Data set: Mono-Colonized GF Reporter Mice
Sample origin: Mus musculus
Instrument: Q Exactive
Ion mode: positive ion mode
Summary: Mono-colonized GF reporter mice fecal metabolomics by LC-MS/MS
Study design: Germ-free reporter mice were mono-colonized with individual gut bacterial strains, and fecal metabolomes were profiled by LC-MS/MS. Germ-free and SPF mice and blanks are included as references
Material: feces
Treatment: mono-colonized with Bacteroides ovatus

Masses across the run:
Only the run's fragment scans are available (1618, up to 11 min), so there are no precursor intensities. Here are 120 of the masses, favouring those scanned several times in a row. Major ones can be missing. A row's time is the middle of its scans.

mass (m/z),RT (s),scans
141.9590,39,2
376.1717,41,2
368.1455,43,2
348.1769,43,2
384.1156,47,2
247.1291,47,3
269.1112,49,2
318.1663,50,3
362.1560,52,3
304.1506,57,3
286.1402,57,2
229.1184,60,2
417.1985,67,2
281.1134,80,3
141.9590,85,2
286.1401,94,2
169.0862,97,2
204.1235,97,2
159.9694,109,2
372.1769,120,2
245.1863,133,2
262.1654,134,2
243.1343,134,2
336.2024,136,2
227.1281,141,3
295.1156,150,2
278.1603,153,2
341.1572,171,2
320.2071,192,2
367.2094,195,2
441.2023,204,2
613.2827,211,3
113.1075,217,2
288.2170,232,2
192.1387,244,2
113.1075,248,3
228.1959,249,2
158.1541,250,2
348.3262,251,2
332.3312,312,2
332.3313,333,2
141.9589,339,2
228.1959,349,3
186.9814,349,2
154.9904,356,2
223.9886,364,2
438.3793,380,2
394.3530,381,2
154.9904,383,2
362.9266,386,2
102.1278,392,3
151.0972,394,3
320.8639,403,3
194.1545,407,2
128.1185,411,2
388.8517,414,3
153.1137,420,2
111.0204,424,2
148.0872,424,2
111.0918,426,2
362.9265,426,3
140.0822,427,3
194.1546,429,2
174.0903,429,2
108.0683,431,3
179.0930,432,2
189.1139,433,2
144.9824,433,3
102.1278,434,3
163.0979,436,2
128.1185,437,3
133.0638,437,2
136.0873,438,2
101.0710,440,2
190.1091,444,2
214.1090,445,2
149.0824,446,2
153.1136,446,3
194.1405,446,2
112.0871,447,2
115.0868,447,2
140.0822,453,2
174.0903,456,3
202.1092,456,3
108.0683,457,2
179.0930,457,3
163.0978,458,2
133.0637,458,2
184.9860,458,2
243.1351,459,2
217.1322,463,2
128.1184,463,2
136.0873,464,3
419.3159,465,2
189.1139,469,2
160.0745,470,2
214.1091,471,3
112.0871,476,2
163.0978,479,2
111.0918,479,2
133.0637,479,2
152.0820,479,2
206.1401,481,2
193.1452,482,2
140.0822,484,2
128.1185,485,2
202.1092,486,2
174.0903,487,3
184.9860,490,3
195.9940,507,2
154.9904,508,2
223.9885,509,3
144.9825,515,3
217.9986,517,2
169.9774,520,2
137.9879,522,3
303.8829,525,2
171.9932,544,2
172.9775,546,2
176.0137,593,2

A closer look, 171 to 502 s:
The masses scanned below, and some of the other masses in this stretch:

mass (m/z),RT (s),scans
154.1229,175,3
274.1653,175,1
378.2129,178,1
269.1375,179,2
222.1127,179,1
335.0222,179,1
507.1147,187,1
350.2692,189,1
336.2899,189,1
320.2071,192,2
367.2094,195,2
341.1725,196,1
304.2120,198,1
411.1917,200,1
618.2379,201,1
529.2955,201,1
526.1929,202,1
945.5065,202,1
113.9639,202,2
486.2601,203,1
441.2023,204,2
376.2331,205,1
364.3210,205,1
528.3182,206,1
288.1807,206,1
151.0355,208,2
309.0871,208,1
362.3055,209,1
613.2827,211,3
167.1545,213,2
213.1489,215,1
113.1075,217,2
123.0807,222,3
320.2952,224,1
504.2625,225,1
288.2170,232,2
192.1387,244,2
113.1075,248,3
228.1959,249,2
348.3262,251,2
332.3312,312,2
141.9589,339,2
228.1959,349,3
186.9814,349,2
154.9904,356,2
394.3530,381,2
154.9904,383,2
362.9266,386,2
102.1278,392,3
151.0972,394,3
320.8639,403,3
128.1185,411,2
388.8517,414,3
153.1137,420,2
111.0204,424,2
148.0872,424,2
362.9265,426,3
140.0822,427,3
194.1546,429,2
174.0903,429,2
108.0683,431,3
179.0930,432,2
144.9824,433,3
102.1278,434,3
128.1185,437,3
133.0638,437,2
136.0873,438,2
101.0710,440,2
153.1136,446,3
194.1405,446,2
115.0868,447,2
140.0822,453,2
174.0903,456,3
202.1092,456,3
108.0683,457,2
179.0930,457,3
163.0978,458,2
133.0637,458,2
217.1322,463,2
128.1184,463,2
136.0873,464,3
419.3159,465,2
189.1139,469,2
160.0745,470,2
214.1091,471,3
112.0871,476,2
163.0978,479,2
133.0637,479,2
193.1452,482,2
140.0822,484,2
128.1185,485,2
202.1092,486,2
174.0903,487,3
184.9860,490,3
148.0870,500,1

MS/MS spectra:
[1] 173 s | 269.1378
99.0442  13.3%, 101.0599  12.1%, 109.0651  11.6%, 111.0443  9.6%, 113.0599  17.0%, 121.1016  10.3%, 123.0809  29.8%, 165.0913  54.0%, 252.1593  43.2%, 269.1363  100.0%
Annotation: Precursor loses C6H10O4 to 123.0809. Fragments with one fitting formula: 123.0809 C8H11O+, 121.1016 C9H13+, 113.0599 C6H9O2+, 111.0443 C6H7O2+, 109.0651 C7H9O+, 101.0599 C5H9O2+, 99.0442 C5H7O2+.

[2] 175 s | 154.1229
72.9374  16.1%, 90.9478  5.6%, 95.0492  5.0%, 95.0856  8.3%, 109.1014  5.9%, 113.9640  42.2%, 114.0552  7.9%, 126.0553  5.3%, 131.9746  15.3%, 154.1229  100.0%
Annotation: Ion formula probably C9H16NO+.

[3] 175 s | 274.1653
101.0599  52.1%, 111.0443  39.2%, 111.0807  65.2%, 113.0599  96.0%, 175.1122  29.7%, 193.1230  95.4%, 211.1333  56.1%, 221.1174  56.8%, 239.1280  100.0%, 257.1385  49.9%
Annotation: Ion formula C13H24NO5+; adduct and structure open.
Peak formulas, by exact mass: 257.1385 C13H21O5+ loss of NH3; 239.1280 C13H19O4+ loss of H2O + NH3; 221.1174 C13H17O3+ loss of 2 H2O + NH3; 211.1333 C12H19O3+ loss of CH5NO2; 193.1230 C12H17O2+; 175.1122 C12H15O+; 113.0599 C6H9O2+ loss of C7H15NO3; 111.0807 C7H11O+ loss of C6H13NO4; 111.0443 C6H7O2+ loss of C7H17NO3; 101.0599 C5H9O2+ loss of C8H15NO3

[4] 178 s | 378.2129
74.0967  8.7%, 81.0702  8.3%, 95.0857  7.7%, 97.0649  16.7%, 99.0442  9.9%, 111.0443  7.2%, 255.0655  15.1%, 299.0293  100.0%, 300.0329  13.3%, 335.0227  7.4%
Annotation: Likely formula C17H28O8 ([M+NH4]+, ion C17H32NO8+). Much of the strong signal is not assigned to this ion.

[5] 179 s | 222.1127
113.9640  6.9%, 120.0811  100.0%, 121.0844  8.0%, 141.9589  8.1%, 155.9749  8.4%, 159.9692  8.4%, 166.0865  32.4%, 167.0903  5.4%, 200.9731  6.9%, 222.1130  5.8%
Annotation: [M+H]+ of C12H15NO3; best candidate, uncertain: 3-phenyl-2-(propanoylamino)propanoic acid, CCC(=O)NC(Cc1ccccc1)C(=O)O.
Peak formulas, by exact mass: 222.1130 C12H16NO3+ (precursor); 166.0865 C9H12NO2+ loss of C3H4O; 120.0811 C8H10N+ loss of C4H6O3
Candidates for C12H15NO3 [M+H]+, with the chance of each: 3-phenyl-2-(propanoylamino)propanoic acid, CCC(=O)NC(Cc1ccccc1)C(=O)O: 68%; none of these: 32%

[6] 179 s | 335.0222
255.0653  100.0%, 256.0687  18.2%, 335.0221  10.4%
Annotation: Likely formula C15H10O7S ([M+H]+, ion C15H11O7S+).
Peak formulas, by exact mass: 335.0221 C15H11O7S+ (precursor); 255.0653 C15H11O4+ loss of SO3

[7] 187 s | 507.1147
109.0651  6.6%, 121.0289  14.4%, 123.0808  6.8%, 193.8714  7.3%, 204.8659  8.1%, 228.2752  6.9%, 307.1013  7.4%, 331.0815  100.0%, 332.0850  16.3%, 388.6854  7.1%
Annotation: Ion formula probably C23H23O13+.
Peak formulas, by exact mass: 331.0815 C17H15O7+ loss of C6H8O6; 123.0808 C8H11O+; 121.0289 C7H5O2+; 109.0651 C7H9O+
Candidates for C23H22O13 [M+H]+, with the chance of each: 7-GlcA tricin, COc1cc(-c2cc(=O)c3c(O)cc(OC4OC(C(=O)O)C(O)C(O)C4O)cc3o2)cc(OC)c1O: 16%; none of these: 84%

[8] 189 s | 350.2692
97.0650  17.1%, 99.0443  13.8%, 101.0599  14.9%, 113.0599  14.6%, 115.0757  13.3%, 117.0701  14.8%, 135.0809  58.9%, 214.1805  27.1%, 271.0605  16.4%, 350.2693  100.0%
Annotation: Ion formula C21H36NO3+; adduct and structure open.
Peak formulas, by exact mass: 350.2693 C21H36NO3+ (precursor); 214.1805 C12H24NO2+ loss of C9H12O; 135.0809 C9H11O+; 117.0701 C9H9+; 115.0757 C6H11O2+; 113.0599 C6H9O2+; 101.0599 C5H9O2+; 99.0443 C5H7O2+; 97.0650 C6H9O+

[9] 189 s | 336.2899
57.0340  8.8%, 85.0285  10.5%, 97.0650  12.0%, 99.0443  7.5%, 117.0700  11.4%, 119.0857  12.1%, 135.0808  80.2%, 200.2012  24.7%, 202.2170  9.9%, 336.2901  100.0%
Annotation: Ion formula C21H38NO2+; adduct and structure open.
Peak formulas, by exact mass: 336.2901 C21H38NO2+ (precursor); 202.2170 C12H28NO+ loss of C9H10O; 200.2012 C12H26NO+ loss of C9H12O; 135.0808 C9H11O+; 119.0857 C9H11+; 117.0700 C9H9+; 99.0443 C5H7O2+; 97.0650 C6H9O+; 85.0285 C4H5O2+; 57.0340 C3H5O+

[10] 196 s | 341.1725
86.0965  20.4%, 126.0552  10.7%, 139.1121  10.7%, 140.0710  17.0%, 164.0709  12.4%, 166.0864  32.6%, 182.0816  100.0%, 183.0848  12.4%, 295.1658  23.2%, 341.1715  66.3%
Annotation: Ion formula probably C16H25N2O6+. A better scan would help confirm this.
Peak formulas, by exact mass: 341.1715 C16H25N2O6+ (precursor); 295.1658 C15H23N2O4+ loss of CH2O2; 182.0816 C9H12NO3+ loss of C7H13NO3; 166.0864 C9H12NO2+ loss of C7H13NO4; 164.0709 C9H10NO2+ loss of C7H15NO4; 140.0710 C7H10NO2+; 139.1121 C9H15O+; 126.0552 C6H8NO2+; 86.0965 C5H12N+

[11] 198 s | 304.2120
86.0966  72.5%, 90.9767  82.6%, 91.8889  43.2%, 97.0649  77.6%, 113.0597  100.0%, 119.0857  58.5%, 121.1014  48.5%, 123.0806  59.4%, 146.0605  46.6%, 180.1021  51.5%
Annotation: Ion formula probably C15H30NO5+.
Peak formulas, by exact mass: 146.0605 C9H8NO+; 123.0806 C8H11O+; 121.1014 C9H13+; 119.0857 C9H11+; 113.0597 C6H9O2+ loss of C9H21NO3; 97.0649 C6H9O+; 86.0966 C5H12N+

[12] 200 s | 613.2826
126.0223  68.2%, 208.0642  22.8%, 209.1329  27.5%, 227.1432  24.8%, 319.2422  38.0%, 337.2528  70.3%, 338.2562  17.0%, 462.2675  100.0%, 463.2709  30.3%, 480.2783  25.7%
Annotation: Tentatively 3-Sulfocholyltaurine, CC(CCC(=O)NCCS(=O)(=O)O)C1CCC2C3C(O)CC4CC(OS(=O)(=O)O)CCC4(C)C3CC(O)C12C or a related isomer (C26H45NO10S2, [M+NH4]+). Likely class: Steroids and steroid derivatives.
Peak formulas, by exact mass: 227.1432 C16H19O+; 208.0642 C7H14NO4S+; 126.0223 C2H8NO3S+
Candidates for C26H45NO10S2 [M+NH4]+, with the chance of each: 3-Sulfocholyltaurine, CC(CCC(=O)NCCS(=O)(=O)O)C1CCC2C3C(O)CC4CC(OS(=O)(=O)O)CCC4(C)C3CC(O)C12C: 36%; CC(CCC(=O)NCCS(=O)(=O)O)C1CCC2C3C(OS(=O)(=O)O)CC4CC(O)CCC4(C)C3CC(O)C12C: 10%; none of these: 54%

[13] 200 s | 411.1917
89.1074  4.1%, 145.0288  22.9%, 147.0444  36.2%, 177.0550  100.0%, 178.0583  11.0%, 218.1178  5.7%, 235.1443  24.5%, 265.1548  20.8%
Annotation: [M+H]+ of C23H26N2O5, probably COc1cc(C=CC(=O)NCCCCNC(=O)C=Cc2ccc(O)cc2)ccc1O.
Peak formulas, by exact mass: 265.1548 C14H21N2O3+ loss of C9H6O2; 235.1443 C13H19N2O2+ (piece *NCCCCNC(=O)C=Cc1ccc(O)cc1); 218.1178 C13H16NO2+ (piece *CCCCNC(=O)C=Cc1ccc(O)cc1); 177.0550 C10H9O3+ feruloyl acylium; 147.0444 C9H7O2+ coumaroyl acylium; 145.0288 C9H5O2+; 89.1074 C4H13N2+
Candidates for C23H26N2O5 [M+H]+, with the chance of each: COc1cc(C=CC(=O)NCCCCNC(=O)C=Cc2ccc(O)cc2)ccc1O: 72%; Coumaroyl feruloylputrescine, COc1cc(C=CC(=O)N(CCCCN)C(=O)C=Cc2ccc(O)cc2)ccc1O: 4%; none of these: 24%

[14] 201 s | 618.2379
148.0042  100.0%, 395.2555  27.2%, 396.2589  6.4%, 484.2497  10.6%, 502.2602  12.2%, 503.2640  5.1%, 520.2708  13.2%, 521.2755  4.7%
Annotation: Tentatively 3-Sulfocholyltaurine, CC(CCC(=O)NCCS(=O)(=O)O)C1CCC2C3C(O)CC4CC(OS(=O)(=O)O)CCC4(C)C3CC(O)C12C or a related isomer (C26H45NO10S2, [M+Na]+). Likely class: Steroids and steroid derivatives.
Peak formulas, by exact mass: 520.2708 C26H43NNaO6S+ loss of H2O4S; 148.0042 C2H7NNaO3S+
Candidates for C26H45NO10S2 [M+Na]+, with the chance of each: 3-Sulfocholyltaurine, CC(CCC(=O)NCCS(=O)(=O)O)C1CCC2C3C(O)CC4CC(OS(=O)(=O)O)CCC4(C)C3CC(O)C12C: 14%; CC(CCC(=O)NCCS(=O)(=O)O)C1CCC2C3C(OS(=O)(=O)O)CC4CC(O)CCC4(C)C3CC(O)C12C: 9%; CC(CCC(=O)NCCS(=O)(=O)O)C1CCC2C3C(OS(=O)(=O)O)C(O)C4CC(O)CCC4(C)C3CCC12C: 7%; none of these: 70%

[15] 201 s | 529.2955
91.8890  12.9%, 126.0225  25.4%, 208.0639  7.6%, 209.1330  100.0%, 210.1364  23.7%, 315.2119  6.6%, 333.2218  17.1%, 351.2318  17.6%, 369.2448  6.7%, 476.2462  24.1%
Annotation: Likely formula C26H41NO7S ([M+NH4]+, ion C26H45N2O7S+). Likely class: Steroids and steroid derivatives.
Peak formulas, by exact mass: 476.2462 C26H38NO5S+ loss of 2 H2O + NH3; 208.0639 C7H14NO4S+; 126.0225 C2H8NO3S+
Candidates for C26H41NO7S [M+NH4]+, with the chance of each: CC(CCC(=O)NCCS(=O)(=O)O)C1CCC2C3C(=O)CC4CC(=O)CCC4(C)C3CC(O)C12C (in silico): 11%; none of these: 89%

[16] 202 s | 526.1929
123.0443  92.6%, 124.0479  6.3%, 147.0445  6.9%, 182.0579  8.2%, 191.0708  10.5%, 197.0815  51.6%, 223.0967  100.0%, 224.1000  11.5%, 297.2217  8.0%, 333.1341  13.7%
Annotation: Likely formula C24H28O12 ([M+NH4]+, ion C24H32NO12+). Likely class: Isoflavonoids.
Peak formulas, by exact mass: 333.1341 C18H21O6+ loss of C6H11NO6; 297.2217 C21H29O+; 223.0967 C12H15O4+; 197.0815 C10H13O4+; 191.0708 C11H11O3+; 147.0445 C9H7O2+; 123.0443 C7H7O2+

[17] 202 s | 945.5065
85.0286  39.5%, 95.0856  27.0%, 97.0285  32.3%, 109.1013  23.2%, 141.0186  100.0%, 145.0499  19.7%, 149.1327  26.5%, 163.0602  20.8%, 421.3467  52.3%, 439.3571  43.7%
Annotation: Likely formula C47H76O19 ([M+H]+, ion C47H77O19+).
Peak formulas, by exact mass: 439.3571 C30H47O2+; 421.3467 C30H45O+; 163.0602 C6H11O5+; 149.1327 C11H17+; 145.0499 C6H9O4+; 141.0186 C6H5O4+; 109.1013 C8H13+; 97.0285 C5H5O2+; 95.0856 C7H11+; 85.0286 C4H5O2+
Candidates for C47H76O19 [M+H]+, with the chance of each: Kudzusaponin SA2, CC1(C)CC2C3=CCC4C5(C)CCC(OC6OC(C(=O)O)C(O)C(O)C6OC6OC(CO)C(O)C(O)C6O)C(C)(CO)C5CCC4(C)C3(C)CCC2(C)C(OC2OCC(O)C(O)C2O)C1O: 15%; none of these: 85%

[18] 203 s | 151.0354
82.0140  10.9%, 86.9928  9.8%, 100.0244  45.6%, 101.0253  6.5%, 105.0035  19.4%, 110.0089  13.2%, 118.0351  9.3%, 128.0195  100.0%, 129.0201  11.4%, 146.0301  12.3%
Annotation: Reads as magnesium adduct ion (MgC5H7N2O2+).

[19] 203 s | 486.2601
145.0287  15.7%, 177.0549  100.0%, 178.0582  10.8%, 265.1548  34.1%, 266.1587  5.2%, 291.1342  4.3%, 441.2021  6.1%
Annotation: Tentative formulas, best first: C26H36N3O6+, score 0.21.

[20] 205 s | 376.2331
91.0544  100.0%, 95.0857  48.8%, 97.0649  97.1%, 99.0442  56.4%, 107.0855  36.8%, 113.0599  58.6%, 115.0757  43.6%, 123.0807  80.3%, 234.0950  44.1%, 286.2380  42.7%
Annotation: Ion formula probably C18H34NO7+.
Peak formulas, by exact mass: 286.2380 C16H32NO3+ loss of C2H2O4; 123.0807 C8H11O+; 115.0757 C6H11O2+; 113.0599 C6H9O2+; 107.0855 C8H11+; 99.0442 C5H7O2+; 97.0649 C6H9O+; 95.0857 C7H11+; 91.0544 C7H7+

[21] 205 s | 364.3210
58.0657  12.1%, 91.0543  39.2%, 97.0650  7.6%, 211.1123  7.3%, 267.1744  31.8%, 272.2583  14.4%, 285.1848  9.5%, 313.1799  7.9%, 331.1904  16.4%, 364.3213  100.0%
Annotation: Ion formula C23H42NO2+; adduct and structure open.
Peak formulas, by exact mass: 364.3213 C23H42NO2+ (precursor); 272.2583 C16H34NO2+ loss of C7H8; 97.0650 C6H9O+; 91.0543 C7H7+; 58.0657 C3H8N+
Candidates for C23H42NO2 [M]+, with the chance of each: benzoxonium chloride, CCCCCCCCCCCC[N+](CCO)(CCO)Cc1ccccc1: 6%; C[N+](C)(CCCCCCCCCCCCC(O)CO)Cc1ccccc1 (in silico): 6%; none of these: 88%

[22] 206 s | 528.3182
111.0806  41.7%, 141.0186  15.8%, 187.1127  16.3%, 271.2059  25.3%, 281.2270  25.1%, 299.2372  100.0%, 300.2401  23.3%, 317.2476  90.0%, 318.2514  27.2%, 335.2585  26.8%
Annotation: Fragments with one fitting formula: 111.0806 C7H11O+.

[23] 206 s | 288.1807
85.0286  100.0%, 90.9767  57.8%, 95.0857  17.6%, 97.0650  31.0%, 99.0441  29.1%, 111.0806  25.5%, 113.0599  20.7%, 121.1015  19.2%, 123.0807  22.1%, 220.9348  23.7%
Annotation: Level 3: CAR 7:1;O | C14H25NO5 | [M+H]+.
Peak formulas, by exact mass: 123.0807 C8H11O+ loss of C6H15NO4; 121.1015 C9H13+ loss of C5H13NO5; 113.0599 C6H9O2+ loss of C8H17NO3; 111.0806 C7H11O+ loss of C7H15NO4; 99.0441 C5H7O2+ loss of C9H19NO3; 97.0650 C6H9O+ loss of C8H17NO4; 95.0857 C7H11+ loss of C7H15NO5; 85.0286 C4H5O2+

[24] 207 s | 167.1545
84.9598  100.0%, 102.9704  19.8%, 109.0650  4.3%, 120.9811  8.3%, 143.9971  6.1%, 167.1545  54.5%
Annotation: Ion formula probably C10H19N2+. The call may need more than this one scan. Much of the strong signal is not assigned to this ion.

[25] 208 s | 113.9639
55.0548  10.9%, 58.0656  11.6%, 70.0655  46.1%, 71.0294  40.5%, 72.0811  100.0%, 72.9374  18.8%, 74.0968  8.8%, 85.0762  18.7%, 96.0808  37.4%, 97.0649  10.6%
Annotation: Not annotated.

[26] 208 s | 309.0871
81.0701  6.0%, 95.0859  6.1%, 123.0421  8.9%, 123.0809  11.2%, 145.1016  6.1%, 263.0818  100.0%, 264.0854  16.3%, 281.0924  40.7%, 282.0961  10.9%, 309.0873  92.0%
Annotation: [M+H]+ of C17H12N2O4; best candidate, uncertain: Flazin, O=C(O)c1cc2c([nH]c3ccccc32)c(-c2ccc(CO)o2)n1.
Peak formulas, by exact mass: 309.0873 C17H13N2O4+ (precursor); 281.0924 C16H13N2O3+ loss of CO; 263.0818 C16H11N2O2+ loss of CH2O2
Candidates for C17H12N2O4 [M+H]+, with the chance of each: Flazin, O=C(O)c1cc2c([nH]c3ccccc32)c(-c2ccc(CO)o2)n1: 51%; none of these: 49%

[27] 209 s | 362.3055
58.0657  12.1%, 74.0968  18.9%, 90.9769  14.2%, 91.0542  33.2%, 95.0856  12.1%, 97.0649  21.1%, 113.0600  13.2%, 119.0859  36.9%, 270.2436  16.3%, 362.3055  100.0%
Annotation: Likely formula C23H40NO2 ([M]+, ion C23H40NO2+).
Peak formulas, by exact mass: 362.3055 C23H40NO2+ (precursor); 270.2436 C16H32NO2+ loss of C7H8; 119.0859 C9H11+; 113.0600 C6H9O2+; 97.0649 C6H9O+; 95.0856 C7H11+; 91.0542 C7H7+; 74.0968 C4H12N+; 58.0657 C3H8N+
Candidates for C23H40NO2 [M]+, with the chance of each: C[N+](C)(CCCCCCCCCCCCCC(=O)O)Cc1ccccc1: 44%; CC[N+](CC)(CCCCCCCCCCCC(=O)O)Cc1ccccc1 (in silico): 4%; none of these: 52%

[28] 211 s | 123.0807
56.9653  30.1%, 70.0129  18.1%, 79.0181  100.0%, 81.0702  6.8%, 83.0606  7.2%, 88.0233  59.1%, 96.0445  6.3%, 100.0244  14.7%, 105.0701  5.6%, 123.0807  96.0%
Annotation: Ion formula C8H11O+; adduct and structure open. May be an in-source fragment.

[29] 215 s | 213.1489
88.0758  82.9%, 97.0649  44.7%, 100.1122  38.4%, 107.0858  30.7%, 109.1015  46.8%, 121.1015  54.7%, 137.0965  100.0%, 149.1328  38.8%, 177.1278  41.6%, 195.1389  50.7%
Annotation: Precursor loses H2O to 195.1389, 2 H2O to 177.1278, CH2O2 + H2O to 149.1328. Fragments with one fitting formula: 149.1328 C11H17+, 137.0965 C9H13O+, 121.1015 C9H13+, 109.1015 C8H13+, 107.0858 C8H11+, 97.0649 C6H9O+.

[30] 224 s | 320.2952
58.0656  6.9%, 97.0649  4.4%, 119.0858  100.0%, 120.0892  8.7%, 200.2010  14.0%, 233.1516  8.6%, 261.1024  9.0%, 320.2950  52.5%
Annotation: Likely formula C21H38NO ([M]+, ion C21H38NO+). Likely class: Benzene and substituted derivatives.
Peak formulas, by exact mass: 320.2950 C21H38NO+ (precursor); 200.2010 C12H26NO+ loss of C9H12; 119.0858 C9H11+; 97.0649 C6H9O+; 58.0656 C3H8N+
Candidates for C21H38NO [M]+, with the chance of each: CCc1ccc(C[N+](C)(C)CCCCCCCCCCO)cc1 (in silico): 13%; none of these: 87%

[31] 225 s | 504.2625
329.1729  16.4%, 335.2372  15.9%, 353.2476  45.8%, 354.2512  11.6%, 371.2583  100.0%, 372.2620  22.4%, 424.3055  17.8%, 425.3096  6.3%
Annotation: Ion formula probably C24H42NO8S+. A better scan would help confirm this.

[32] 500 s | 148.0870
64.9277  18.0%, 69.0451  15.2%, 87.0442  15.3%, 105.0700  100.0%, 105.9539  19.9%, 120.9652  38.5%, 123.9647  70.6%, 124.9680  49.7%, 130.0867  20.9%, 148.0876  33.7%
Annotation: Ion formula probably C8H10N3+. A better scan would help confirm this. Much of the strong signal is not assigned to this ion.

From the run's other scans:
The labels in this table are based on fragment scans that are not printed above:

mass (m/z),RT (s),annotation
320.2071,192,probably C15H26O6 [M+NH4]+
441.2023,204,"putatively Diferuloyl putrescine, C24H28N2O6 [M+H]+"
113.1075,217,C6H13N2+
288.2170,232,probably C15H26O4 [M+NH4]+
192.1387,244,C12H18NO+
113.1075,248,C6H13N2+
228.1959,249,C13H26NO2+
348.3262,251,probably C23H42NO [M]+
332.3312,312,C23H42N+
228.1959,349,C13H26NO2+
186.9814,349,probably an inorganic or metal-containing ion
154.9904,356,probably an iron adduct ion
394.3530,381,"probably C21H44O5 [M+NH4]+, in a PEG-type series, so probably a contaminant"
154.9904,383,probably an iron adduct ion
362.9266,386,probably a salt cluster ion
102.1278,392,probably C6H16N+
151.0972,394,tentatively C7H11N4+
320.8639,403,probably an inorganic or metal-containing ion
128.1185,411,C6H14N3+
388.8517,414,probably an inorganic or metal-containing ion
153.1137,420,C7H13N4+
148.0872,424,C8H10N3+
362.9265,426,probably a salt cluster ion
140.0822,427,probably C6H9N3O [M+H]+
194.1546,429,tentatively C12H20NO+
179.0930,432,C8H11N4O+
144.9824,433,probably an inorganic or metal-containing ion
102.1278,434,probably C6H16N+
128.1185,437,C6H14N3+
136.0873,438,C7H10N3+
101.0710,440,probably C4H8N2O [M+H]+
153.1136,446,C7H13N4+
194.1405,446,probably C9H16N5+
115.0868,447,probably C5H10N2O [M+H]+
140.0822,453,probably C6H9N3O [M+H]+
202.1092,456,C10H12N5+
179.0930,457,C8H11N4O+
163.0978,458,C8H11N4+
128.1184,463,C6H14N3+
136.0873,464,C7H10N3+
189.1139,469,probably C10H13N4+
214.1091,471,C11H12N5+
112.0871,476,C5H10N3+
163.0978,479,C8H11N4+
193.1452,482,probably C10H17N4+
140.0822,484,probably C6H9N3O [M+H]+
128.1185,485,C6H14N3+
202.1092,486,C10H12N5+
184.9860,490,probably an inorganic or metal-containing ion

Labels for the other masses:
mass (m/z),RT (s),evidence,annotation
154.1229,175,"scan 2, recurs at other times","tentatively C9H16NO+ (perhaps background, or a peak's tail)"
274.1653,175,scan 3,C13H24NO5+
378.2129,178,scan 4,probably C17H28O8 [M+NH4]+ (the spectrum may be mixed)
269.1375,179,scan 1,not assigned
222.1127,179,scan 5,"tentatively 3-phenyl-2-(propanoylamino)propanoic acid, C12H15NO3 [M+H]+"
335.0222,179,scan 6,probably C15H10O7S [M+H]+
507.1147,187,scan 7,tentatively C23H23O13+
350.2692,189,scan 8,C21H36NO3+
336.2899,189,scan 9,C21H38NO2+
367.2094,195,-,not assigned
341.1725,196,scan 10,tentatively C16H25N2O6+
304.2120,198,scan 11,tentatively C15H30NO5+
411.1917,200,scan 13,"likely COc1cc(C=CC(=O)NCCCCNC(=O)C=Cc2ccc(O)cc2)ccc1O, C23H26N2O5 [M+H]+"
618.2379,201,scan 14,"tentatively 3-Sulfocholyltaurine or an isomer, C26H45NO10S2 [M+Na]+"
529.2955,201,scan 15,probably C26H41NO7S [M+NH4]+
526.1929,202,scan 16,probably C24H28O12 [M+NH4]+
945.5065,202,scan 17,probably C47H76O19 [M+H]+
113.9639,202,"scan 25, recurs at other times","not assigned (perhaps background, or a peak's tail)"
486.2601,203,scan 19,not assigned
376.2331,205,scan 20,tentatively C18H34NO7+
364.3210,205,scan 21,C23H42NO2+
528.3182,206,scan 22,not assigned
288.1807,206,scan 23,"CAR 7:1;O, C14H25NO5 [M+H]+"
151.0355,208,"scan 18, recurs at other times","probably a magnesium adduct ion (perhaps background, or a peak's tail)"
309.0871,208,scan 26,"tentatively Flazin, C17H12N2O4 [M+H]+"
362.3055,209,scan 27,probably C23H40NO2 [M]+
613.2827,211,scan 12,"tentatively 3-Sulfocholyltaurine or an isomer, C26H45NO10S2 [M+NH4]+"
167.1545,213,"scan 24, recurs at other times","tentatively C10H19N2+ (the spectrum may be mixed) (perhaps background, or a peak's tail)"
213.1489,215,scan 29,not assigned
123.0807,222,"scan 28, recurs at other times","probably C8H11O+ (perhaps background, or a peak's tail)"
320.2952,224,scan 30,probably C21H38NO [M]+
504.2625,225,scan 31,tentatively C24H42NO8S+
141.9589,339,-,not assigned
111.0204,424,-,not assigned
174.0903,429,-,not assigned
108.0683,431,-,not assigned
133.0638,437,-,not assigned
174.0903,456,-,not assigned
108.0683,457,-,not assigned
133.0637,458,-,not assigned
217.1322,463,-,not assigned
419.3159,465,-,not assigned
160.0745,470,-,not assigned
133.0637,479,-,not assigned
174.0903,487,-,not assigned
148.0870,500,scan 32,tentatively C8H10N3+ (the spectrum may be mixed)